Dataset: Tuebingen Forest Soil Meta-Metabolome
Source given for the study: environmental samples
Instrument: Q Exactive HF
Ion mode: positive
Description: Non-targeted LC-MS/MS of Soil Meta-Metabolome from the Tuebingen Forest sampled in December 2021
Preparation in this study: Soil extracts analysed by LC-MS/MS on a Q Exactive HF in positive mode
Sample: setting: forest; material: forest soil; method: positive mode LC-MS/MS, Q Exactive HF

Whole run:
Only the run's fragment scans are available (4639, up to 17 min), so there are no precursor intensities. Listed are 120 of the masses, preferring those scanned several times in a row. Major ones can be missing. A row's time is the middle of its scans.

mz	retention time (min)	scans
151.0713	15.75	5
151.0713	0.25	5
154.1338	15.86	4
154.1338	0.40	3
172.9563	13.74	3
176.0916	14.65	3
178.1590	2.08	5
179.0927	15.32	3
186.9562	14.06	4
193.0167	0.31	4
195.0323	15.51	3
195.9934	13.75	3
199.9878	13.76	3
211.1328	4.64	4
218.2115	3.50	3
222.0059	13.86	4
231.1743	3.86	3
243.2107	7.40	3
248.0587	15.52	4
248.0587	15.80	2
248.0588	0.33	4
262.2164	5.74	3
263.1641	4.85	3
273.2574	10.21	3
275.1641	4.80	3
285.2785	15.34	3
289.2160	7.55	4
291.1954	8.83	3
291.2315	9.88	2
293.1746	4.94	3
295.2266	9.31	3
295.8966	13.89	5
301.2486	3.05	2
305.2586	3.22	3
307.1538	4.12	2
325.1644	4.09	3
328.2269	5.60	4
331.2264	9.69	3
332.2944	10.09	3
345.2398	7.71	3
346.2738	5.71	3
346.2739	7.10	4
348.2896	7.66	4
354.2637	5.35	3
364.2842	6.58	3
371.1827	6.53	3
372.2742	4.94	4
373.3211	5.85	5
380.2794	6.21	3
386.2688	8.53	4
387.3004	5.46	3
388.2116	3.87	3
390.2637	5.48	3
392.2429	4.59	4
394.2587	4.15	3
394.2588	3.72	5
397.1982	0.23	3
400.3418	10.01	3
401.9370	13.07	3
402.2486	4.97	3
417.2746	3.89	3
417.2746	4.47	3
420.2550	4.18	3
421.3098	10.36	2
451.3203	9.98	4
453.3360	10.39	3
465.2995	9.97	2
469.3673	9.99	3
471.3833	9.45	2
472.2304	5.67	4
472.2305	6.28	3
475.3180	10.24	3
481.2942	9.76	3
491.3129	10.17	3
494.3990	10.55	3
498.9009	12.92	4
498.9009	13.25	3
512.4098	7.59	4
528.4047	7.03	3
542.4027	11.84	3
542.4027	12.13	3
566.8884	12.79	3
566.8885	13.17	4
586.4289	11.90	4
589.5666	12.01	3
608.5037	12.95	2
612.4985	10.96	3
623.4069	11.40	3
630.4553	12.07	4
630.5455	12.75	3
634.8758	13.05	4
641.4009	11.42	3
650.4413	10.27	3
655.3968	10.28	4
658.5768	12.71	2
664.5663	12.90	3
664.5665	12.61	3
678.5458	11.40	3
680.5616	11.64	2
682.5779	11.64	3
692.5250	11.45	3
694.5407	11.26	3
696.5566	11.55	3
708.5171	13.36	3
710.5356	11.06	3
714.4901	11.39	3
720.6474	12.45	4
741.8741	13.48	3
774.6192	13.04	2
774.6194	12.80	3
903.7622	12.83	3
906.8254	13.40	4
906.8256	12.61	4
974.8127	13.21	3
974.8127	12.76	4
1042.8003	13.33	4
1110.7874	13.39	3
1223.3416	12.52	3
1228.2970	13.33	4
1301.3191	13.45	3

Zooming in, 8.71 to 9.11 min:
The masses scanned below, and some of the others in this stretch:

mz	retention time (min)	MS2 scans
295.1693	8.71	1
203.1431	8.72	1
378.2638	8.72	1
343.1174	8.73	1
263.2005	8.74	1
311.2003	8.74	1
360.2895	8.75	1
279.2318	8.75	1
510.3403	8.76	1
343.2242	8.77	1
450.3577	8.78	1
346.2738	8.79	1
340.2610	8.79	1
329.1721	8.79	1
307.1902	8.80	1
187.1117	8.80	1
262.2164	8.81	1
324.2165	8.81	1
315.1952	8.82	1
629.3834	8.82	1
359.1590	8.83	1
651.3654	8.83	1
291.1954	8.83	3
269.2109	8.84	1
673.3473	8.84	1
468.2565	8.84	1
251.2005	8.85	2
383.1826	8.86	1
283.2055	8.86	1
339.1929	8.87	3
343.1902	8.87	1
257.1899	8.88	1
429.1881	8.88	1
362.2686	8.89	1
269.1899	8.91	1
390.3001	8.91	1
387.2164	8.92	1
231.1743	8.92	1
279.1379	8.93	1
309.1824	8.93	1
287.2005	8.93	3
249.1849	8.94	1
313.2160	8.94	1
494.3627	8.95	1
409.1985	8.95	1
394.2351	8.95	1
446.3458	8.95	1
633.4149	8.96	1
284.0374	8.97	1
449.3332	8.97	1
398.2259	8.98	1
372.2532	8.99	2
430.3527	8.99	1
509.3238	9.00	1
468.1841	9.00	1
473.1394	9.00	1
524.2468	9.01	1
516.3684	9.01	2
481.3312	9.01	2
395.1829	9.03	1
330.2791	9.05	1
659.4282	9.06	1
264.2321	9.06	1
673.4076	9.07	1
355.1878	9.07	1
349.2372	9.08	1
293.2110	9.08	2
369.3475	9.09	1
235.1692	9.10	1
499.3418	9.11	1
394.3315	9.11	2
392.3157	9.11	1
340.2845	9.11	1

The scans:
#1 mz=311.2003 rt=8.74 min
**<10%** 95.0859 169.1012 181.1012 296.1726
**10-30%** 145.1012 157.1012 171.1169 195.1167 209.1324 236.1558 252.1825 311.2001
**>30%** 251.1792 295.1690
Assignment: Ion formula C21H27O2+; adduct and structure open.
Peaks:
  311.2001 = precursor
  295.1690 = C20H23O2+ loss of CH4
  251.1792 = C19H23+ loss of C2H4O2
  236.1558 = C18H20+•
  209.1324 = C16H17+
  195.1167 = C15H15+
  181.1012 = C14H13+
  171.1169 = C13H15+
  169.1012 = C13H13+
  157.1012 = C12H13+
  95.0859 = C7H11+
Structure candidates, most likely first:
  Methyl 7,15-dihydroxydehydroabietate, COC(=O)C1(C)CCCC2(C)c3ccc(C(C)(C)O)cc3C(O)CC12 as [M+H-2H2O]+ 10%
  COC(=O)C1(C)CCCC2(C)C1=CC(O)c1cc(C(C)C)ccc12 as [M+H-H2O]+ 10%
  other 80%

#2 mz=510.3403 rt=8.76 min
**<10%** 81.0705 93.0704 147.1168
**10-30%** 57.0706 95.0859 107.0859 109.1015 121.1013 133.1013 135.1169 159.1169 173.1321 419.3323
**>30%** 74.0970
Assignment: Small ions: 109.1015 C8H13+, 107.0859 C8H11+, 95.0859 C7H11+, 93.0704 C7H9+, 81.0705 C6H9+, 74.0970 C4H12N+.

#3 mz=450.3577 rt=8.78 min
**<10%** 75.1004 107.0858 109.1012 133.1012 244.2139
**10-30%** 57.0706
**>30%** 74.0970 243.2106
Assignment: Ion formula C27H48NO4+; adduct and structure open.
Peaks:
  243.2106 = C18H27+
  109.1012 = C8H13+
  107.0858 = C8H11+
  57.0706 = C4H9+

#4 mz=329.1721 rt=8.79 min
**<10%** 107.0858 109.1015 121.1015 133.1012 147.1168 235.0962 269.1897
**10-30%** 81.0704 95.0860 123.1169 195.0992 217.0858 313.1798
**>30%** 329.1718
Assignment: Small ions: 109.1015 C8H13+, 107.0858 C8H11+, 95.0860 C7H11+, 81.0704 C6H9+.

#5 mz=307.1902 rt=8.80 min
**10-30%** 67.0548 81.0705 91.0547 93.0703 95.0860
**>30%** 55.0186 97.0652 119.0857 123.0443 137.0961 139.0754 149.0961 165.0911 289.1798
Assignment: Ion formula C18H27O4+; adduct and structure open.
Peaks:
  289.1798 = C18H25O3+ loss of H2O
  165.0911 = C10H13O2+
  149.0961 = C10H13O+
  139.0754 = C8H11O2+
  137.0961 = C9H13O+
  123.0443 = C7H7O2+
  119.0857 = C9H11+
  97.0652 = C6H9O+
  95.0860 = C7H11+
  93.0703 = C7H9+
  91.0547 = C7H7+
  81.0705 = C6H9+
  67.0548 = C5H7+
  55.0186 = C3H3O+

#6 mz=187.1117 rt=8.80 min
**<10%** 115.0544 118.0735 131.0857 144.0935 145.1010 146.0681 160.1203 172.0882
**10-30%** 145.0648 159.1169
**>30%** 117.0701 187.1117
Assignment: Ion formula C13H15O+; adduct and structure open.
Peaks:
  187.1117 = precursor
  172.0882 = C12H12O+•
  145.0648 = C10H9O+ loss of C3H6
  117.0701 = C9H9+ loss of C4H6O
  115.0544 = C9H7+ loss of C4H8O

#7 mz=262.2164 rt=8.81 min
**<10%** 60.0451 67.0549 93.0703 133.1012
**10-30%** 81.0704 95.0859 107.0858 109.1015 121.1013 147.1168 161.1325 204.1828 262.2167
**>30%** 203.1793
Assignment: Ion formula C17H28NO+; adduct and structure open.
Peaks:
  262.2167 = precursor
  203.1793 = C15H23+ loss of C2H5NO
  161.1325 = C12H17+
  109.1015 = C8H13+
  107.0858 = C8H11+
  95.0859 = C7H11+
  93.0703 = C7H9+
  81.0704 = C6H9+
  67.0549 = C5H7+
  60.0451 = C2H6NO+

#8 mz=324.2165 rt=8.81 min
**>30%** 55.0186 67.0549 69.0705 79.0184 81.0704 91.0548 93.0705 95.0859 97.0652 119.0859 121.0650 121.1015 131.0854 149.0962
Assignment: Ion formula C18H30NO4+; adduct and structure open.
Peaks:
  149.0962 = C10H13O+
  121.0650 = C8H9O+
  119.0859 = C9H11+
  97.0652 = C6H9O+
  95.0859 = C7H11+
  93.0705 = C7H9+
  91.0548 = C7H7+
  81.0704 = C6H9+
  79.0184 = C5H3O+
  69.0705 = C5H9+
  67.0549 = C5H7+
  55.0186 = C3H3O+

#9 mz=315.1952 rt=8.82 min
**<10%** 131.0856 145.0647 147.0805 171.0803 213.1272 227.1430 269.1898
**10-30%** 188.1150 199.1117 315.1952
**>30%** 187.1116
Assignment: Level 2: 1,4a-dimethyl-9-oxo-7-propan-2-yl-3,4,10,10a-tetrahydro-2H-phenanthrene-1-carboxylic acid | C20H26O3 | [M+H]+ | CC(C)c1ccc2c(c1)C(=O)CC1C(C)(C(=O)O)CCCC21C.
Peaks:
  315.1952 = precursor
  269.1898 = C19H25O+ loss of CH2O2
  227.1430 = C16H19O+ loss of C4H8O2
  213.1272 = C15H17O+
  199.1117 = C14H15O+
  187.1116 = C13H15O+
  171.0803 = C12H11O+
  147.0805 = C10H11O+
  145.0647 = C10H9O+

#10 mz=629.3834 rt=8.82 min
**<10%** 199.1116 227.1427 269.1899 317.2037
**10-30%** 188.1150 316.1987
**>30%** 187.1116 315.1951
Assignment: Ion formula C40H53O6+; adduct and structure open. Class: Prenol lipids.
Peaks:
  315.1951 = C20H27O3+
  269.1899 = C19H25O+
  227.1427 = C16H19O+
  199.1116 = C14H15O+
  187.1116 = C13H15O+

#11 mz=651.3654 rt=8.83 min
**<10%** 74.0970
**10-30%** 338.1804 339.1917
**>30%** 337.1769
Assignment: Ion formula C40H52NaO6+; adduct and structure open.

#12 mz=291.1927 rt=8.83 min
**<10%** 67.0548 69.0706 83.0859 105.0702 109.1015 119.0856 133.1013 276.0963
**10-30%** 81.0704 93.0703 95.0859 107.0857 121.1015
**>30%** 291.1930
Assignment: Ion formula C16H28NaO3+; adduct and structure open. This ion alone may not settle the call.
Peaks:
  291.1930 = precursor
  119.0856 = C9H11+
  109.1015 = C8H13+
  107.0857 = C8H11+
  105.0702 = C8H9+
  95.0859 = C7H11+
  93.0703 = C7H9+
  83.0859 = C6H11+
  81.0704 = C6H9+
  69.0706 = C5H9+
  67.0548 = C5H7+

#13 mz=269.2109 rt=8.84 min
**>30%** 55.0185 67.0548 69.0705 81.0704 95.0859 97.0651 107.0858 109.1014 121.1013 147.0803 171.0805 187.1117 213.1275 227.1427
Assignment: Ion formula C16H29O3+; adduct and structure open.
Peaks:
  147.0803 = C10H11O+
  109.1014 = C8H13+
  107.0858 = C8H11+
  97.0651 = C6H9O+
  95.0859 = C7H11+
  81.0704 = C6H9+
  69.0705 = C5H9+
  67.0548 = C5H7+
  55.0185 = C3H3O+

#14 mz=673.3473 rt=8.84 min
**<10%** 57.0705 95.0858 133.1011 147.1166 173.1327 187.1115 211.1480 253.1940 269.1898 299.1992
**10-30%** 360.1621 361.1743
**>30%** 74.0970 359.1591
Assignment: Small ions: 95.0858 C7H11+, 74.0970 C4H12N+.

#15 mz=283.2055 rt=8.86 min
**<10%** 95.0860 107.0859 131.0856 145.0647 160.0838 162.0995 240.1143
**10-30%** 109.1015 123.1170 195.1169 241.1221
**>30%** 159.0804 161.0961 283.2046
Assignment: Ion formula C20H27O+; adduct and structure open.
Peaks:
  283.2046 = precursor
  195.1169 = C15H15+ loss of C5H12O
  161.0961 = C11H13O+
  159.0804 = C11H11O+
  145.0647 = C10H9O+
  109.1015 = C8H13+
  107.0859 = C8H11+
  95.0860 = C7H11+

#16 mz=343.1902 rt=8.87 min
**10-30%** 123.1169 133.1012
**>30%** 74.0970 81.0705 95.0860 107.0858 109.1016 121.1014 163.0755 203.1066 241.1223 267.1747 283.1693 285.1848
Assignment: Ion formula C21H27O4+; adduct and structure open.
Peaks:
  285.1848 = C19H25O2+ loss of C2H2O2
  283.1693 = C19H23O2+ loss of C2H4O2
  267.1747 = C19H23O+ loss of C2H4O3
  241.1223 = C16H17O2+
  203.1066 = C13H15O2+
  163.0755 = C10H11O2+
  109.1016 = C8H13+
  107.0858 = C8H11+
  95.0860 = C7H11+
  81.0705 = C6H9+
Structure candidates, most likely first:
  COC(=O)C1(C)CCCC2(C)C3=C(C=C4OC(=O)C=C4CC3)CCC12 as [M+H]+ 7%
  COC(=O)C1(C)CCCC2(C)c3ccc(C(C)(C)OO)cc3C(=O)CC12 as [M+H-H2O]+ 5%
  other 88%

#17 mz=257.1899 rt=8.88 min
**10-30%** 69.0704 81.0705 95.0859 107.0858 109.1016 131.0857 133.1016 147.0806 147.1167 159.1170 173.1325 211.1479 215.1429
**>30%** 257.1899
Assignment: Ion formula C18H25O+; adduct and structure open.
Peaks:
  257.1899 = precursor
  215.1429 = C15H19O+ loss of C3H6
  211.1479 = C16H19+ loss of C2H6O
  147.0806 = C10H11O+
  109.1016 = C8H13+
  107.0858 = C8H11+
  95.0859 = C7H11+
  81.0705 = C6H9+
  69.0704 = C5H9+

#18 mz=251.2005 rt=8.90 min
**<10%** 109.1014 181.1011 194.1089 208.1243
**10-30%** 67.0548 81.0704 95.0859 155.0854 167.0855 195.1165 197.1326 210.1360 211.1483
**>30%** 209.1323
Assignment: Ion C16H27O2+, likely [M+H]+ of C16H26O2; structure open. Some main peaks are unassigned, so the spectrum may be mixed.

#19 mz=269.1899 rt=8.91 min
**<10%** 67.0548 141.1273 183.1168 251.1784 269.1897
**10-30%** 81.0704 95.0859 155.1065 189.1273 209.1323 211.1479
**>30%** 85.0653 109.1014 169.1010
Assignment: Ion formula C19H25O+; adduct and structure open.
Peaks:
  269.1897 = precursor
  211.1479 = C16H19+ loss of C3H6O
  209.1323 = C16H17+ loss of C3H8O
  189.1273 = C13H17O+ loss of C6H8
  183.1168 = C14H15+ loss of C5H10O
  169.1010 = C13H13+
  141.1273 = C9H17O+
  109.1014 = C8H13+
  95.0859 = C7H11+
  85.0653 = C5H9O+
  81.0704 = C6H9+
  67.0548 = C5H7+

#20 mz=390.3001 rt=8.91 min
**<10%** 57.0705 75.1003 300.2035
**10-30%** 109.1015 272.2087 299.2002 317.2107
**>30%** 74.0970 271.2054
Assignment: Ion formula C24H40NO3+; adduct and structure open. Class: Prenol lipids.
Peaks:
  317.2107 = C20H29O3+ loss of C4H11N
  271.2054 = C19H27O+
  109.1015 = C8H13+
  57.0705 = C4H9+

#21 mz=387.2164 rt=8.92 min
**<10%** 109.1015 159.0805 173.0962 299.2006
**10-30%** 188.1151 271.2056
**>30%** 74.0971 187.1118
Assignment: Ion C23H31O5+, likely [M+H]+ of C23H30O5; structure open. Class: Prenol lipids.
Peaks:
  299.2006 = C20H27O2+ loss of C3H4O3
  271.2056 = C19H27O+
  187.1118 = C13H15O+
  173.0962 = C12H13O+
  159.0805 = C11H11O+
  109.1015 = C8H13+

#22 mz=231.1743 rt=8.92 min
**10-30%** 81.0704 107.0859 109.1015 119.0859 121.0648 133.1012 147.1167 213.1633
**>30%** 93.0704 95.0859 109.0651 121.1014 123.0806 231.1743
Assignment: Ion formula C16H23O+; adduct and structure open.
Peaks:
  231.1743 = precursor
  213.1633 = C16H21+ loss of H2O
  123.0806 = C8H11O+
  121.0648 = C8H9O+
  119.0859 = C9H11+
  109.1015 = C8H13+
  109.0651 = C7H9O+
  107.0859 = C8H11+
  95.0859 = C7H11+
  93.0704 = C7H9+
  81.0704 = C6H9+

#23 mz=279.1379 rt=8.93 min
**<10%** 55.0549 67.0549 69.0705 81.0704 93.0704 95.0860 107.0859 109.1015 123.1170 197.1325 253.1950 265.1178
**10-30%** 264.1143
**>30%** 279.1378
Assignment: Ion formula C19H19O2+; adduct and structure open.
Peaks:
  279.1378 = precursor
  264.1143 = C18H16O2+•
  197.1325 = C15H17+ loss of C4H2O2
  109.1015 = C8H13+
  107.0859 = C8H11+
  95.0860 = C7H11+
  93.0704 = C7H9+
  81.0704 = C6H9+
  69.0705 = C5H9+
  67.0549 = C5H7+
  55.0549 = C4H7+

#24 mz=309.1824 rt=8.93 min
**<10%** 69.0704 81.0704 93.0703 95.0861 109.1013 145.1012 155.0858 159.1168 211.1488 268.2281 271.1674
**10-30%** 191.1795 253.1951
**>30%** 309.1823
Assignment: Ion formula C19H26NaO2+; adduct and structure open. This ion alone may not settle the call.
Peaks:
  309.1823 = precursor
  271.1674 = C16H24NaO2+ loss of C3H2
  211.1488 = C16H19+ loss of C3H7NaO2
  191.1795 = C14H23+
  155.0858 = C12H11+
  109.1013 = C8H13+
  95.0861 = C7H11+
  93.0703 = C7H9+
  81.0704 = C6H9+
  69.0704 = C5H9+

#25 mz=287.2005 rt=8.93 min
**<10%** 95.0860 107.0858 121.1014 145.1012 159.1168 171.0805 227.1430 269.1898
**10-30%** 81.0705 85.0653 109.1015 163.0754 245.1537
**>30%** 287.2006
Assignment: Ion formula C19H27O2+; adduct and structure open.
Peaks:
  287.2006 = precursor
  269.1898 = C19H25O+ loss of H2O
  245.1537 = C16H21O2+ loss of C3H6
  227.1430 = C16H19O+ loss of C3H8O
  171.0805 = C12H11O+
  163.0754 = C10H11O2+
  109.1015 = C8H13+
  107.0858 = C8H11+
  95.0860 = C7H11+
  85.0653 = C5H9O+
  81.0705 = C6H9+

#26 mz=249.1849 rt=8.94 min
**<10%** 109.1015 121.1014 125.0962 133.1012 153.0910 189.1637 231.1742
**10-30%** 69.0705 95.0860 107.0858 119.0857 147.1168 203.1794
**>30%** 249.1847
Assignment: Ion formula C16H25O2+; adduct and structure open.
Peaks:
  249.1847 = precursor
  231.1742 = C16H23O+ loss of H2O
  203.1794 = C15H23+ loss of CH2O2
  189.1637 = C14H21+ loss of C2H4O2
  153.0910 = C9H13O2+ loss of C7H12
  125.0962 = C8H13O+
  119.0857 = C9H11+
  109.1015 = C8H13+
  107.0858 = C8H11+
  95.0860 = C7H11+
  69.0705 = C5H9+

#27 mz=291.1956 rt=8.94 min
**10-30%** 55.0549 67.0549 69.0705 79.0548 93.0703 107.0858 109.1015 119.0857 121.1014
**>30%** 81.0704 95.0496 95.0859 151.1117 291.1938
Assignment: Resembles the [M+H-H2O]+ spectrum of FA 18:3;O2 (m/z 293.2111); the precursor differs by -H2. (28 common, 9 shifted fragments) That gives C18H27O3+. The formula is firmer than the structure.
Peaks:
  291.1938 = precursor
  151.1117 = C10H15O+
  119.0857 = C9H11+
  109.1015 = C8H13+
  107.0858 = C8H11+
  95.0859 = C7H11+
  95.0496 = C6H7O+
  93.0703 = C7H9+
  81.0704 = C6H9+
  79.0548 = C6H7+
  69.0705 = C5H9+
  67.0549 = C5H7+
  55.0549 = C4H7+

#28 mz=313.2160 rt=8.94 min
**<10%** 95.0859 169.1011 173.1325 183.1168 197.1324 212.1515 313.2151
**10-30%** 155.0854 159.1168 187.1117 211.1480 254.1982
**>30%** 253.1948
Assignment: Ion formula C21H29O2+; adduct and structure open.
Peaks:
  313.2151 = precursor
  253.1948 = C19H25+ loss of C2H4O2
  211.1480 = C16H19+
  197.1324 = C15H17+
  187.1117 = C13H15O+
  183.1168 = C14H15+
  169.1011 = C13H13+
  155.0854 = C12H11+
  95.0859 = C7H11+
Structure candidates, most likely first:
  COC(=O)C1(C)CCCC2(C)c3ccc(C(C)C)cc3C(O)CC12 as [M+H-H2O]+ 15%
  COC1CC2C(C)(C(=O)O)CCCC2(C)c2ccc(C(C)C)cc21 as [M+H-H2O]+ 4%
  COC(=O)C12CCCC(C)(C)C1C=Cc1cc(C(C)C)ccc12 as [M+H]+ 4%
  other 77%

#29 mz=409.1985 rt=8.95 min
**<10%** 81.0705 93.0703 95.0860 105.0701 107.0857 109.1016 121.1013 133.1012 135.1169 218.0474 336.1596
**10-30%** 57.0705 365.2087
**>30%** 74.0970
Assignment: Appears at about the same time as scan 21, and together they fit one molecule, C23H30O5, as [M+H]+ there and [M+Na]+ here. That would make the ion C23H30NaO5+.

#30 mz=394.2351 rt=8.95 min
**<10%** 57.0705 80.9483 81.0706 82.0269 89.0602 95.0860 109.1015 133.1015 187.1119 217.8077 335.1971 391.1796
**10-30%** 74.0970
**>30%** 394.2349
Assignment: Ion formula probably C23H33NNaO3+. This ion alone may not settle the call.
Peaks:
  394.2349 = precursor
  187.1119 = C13H15O+
  109.1015 = C8H13+
  95.0860 = C7H11+
  82.0269 = C2H5NNaO+
  81.0706 = C6H9+
  74.0970 = C4H12N+
  57.0705 = C4H9+

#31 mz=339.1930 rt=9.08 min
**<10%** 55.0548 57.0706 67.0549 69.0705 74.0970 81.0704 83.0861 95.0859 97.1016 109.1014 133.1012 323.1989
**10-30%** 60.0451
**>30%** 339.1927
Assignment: Ion C20H28NaO3+, likely [M+Na]+ of C20H28O3; structure open.
Peaks:
  339.1927 = precursor
  109.1014 = C8H13+
  97.1016 = C7H13+
  95.0859 = C7H11+
  83.0861 = C6H11+
  81.0704 = C6H9+
  69.0705 = C5H9+
  67.0549 = C5H7+
  57.0706 = C4H9+
  55.0548 = C4H7+

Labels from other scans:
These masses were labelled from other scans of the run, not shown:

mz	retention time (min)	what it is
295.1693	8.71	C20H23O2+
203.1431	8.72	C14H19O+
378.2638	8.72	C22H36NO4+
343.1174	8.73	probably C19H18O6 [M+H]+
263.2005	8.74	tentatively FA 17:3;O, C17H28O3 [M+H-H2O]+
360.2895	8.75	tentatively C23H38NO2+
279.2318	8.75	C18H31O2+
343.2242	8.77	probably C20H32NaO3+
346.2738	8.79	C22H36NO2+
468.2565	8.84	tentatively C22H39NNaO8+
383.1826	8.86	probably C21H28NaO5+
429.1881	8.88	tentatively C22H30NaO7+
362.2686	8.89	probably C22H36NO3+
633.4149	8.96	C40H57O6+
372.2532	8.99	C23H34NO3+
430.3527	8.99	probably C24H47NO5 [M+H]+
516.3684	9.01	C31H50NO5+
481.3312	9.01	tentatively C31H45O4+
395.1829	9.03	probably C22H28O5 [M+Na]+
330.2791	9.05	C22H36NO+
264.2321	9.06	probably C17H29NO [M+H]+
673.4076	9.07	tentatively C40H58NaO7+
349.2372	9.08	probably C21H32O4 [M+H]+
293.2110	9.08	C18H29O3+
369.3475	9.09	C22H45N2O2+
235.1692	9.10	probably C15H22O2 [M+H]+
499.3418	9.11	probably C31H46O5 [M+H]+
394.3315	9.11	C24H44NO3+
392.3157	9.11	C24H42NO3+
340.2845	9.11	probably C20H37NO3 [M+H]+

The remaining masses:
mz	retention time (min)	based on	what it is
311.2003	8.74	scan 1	C21H27O2+
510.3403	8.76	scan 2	not assigned
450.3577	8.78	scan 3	C27H48NO4+
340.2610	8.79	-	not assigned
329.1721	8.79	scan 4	not assigned
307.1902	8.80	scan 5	C18H27O4+
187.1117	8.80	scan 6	C13H15O+
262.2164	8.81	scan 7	C17H28NO+
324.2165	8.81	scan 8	C18H30NO4+
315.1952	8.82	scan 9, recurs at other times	putatively 1,4a-dimethyl-9-oxo-7-propan-2-yl-3,4,10,10a-tetrahydro-2H-phenanthrene-1-carboxylic acid, C20H26O3 [M+H]+ (perhaps background, or a peak's tail)
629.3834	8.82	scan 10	C40H53O6+
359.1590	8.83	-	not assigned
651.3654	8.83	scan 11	probably C40H52NaO6+
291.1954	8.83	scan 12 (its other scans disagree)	probably C16H28NaO3+
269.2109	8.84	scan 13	C16H29O3+
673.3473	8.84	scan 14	not assigned
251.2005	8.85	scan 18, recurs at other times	probably C16H26O2 [M+H]+ (the spectrum may be mixed) (perhaps background, or a peak's tail)
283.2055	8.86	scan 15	C20H27O+
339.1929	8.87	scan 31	probably C20H28O3 [M+Na]+
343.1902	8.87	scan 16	C21H27O4+
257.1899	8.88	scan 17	C18H25O+
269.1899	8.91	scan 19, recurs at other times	C19H25O+ (perhaps background, or a peak's tail)
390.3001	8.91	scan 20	C24H40NO3+
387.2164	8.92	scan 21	probably C23H30O5 [M+H]+
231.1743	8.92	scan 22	C16H23O+
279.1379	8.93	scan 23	C19H19O2+
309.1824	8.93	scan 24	probably C19H26NaO2+
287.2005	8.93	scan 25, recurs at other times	C19H27O2+ (perhaps background, or a peak's tail)
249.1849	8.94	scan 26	C16H25O2+
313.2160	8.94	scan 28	C21H29O2+
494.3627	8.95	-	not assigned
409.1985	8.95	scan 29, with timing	probably [M+Na]+ of the molecule that gives 387.2164 (C23H30O5)
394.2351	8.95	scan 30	tentatively C23H33NNaO3+
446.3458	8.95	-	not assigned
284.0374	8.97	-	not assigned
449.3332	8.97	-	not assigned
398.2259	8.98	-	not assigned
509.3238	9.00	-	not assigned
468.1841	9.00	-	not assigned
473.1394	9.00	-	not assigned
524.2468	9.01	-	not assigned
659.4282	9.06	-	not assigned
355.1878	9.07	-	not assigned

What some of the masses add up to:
- At 8.92 min, 2 masses probably come from one molecule, C23H30O5: 387.2164 [M+H]+ and 409.1985 [M+Na]+.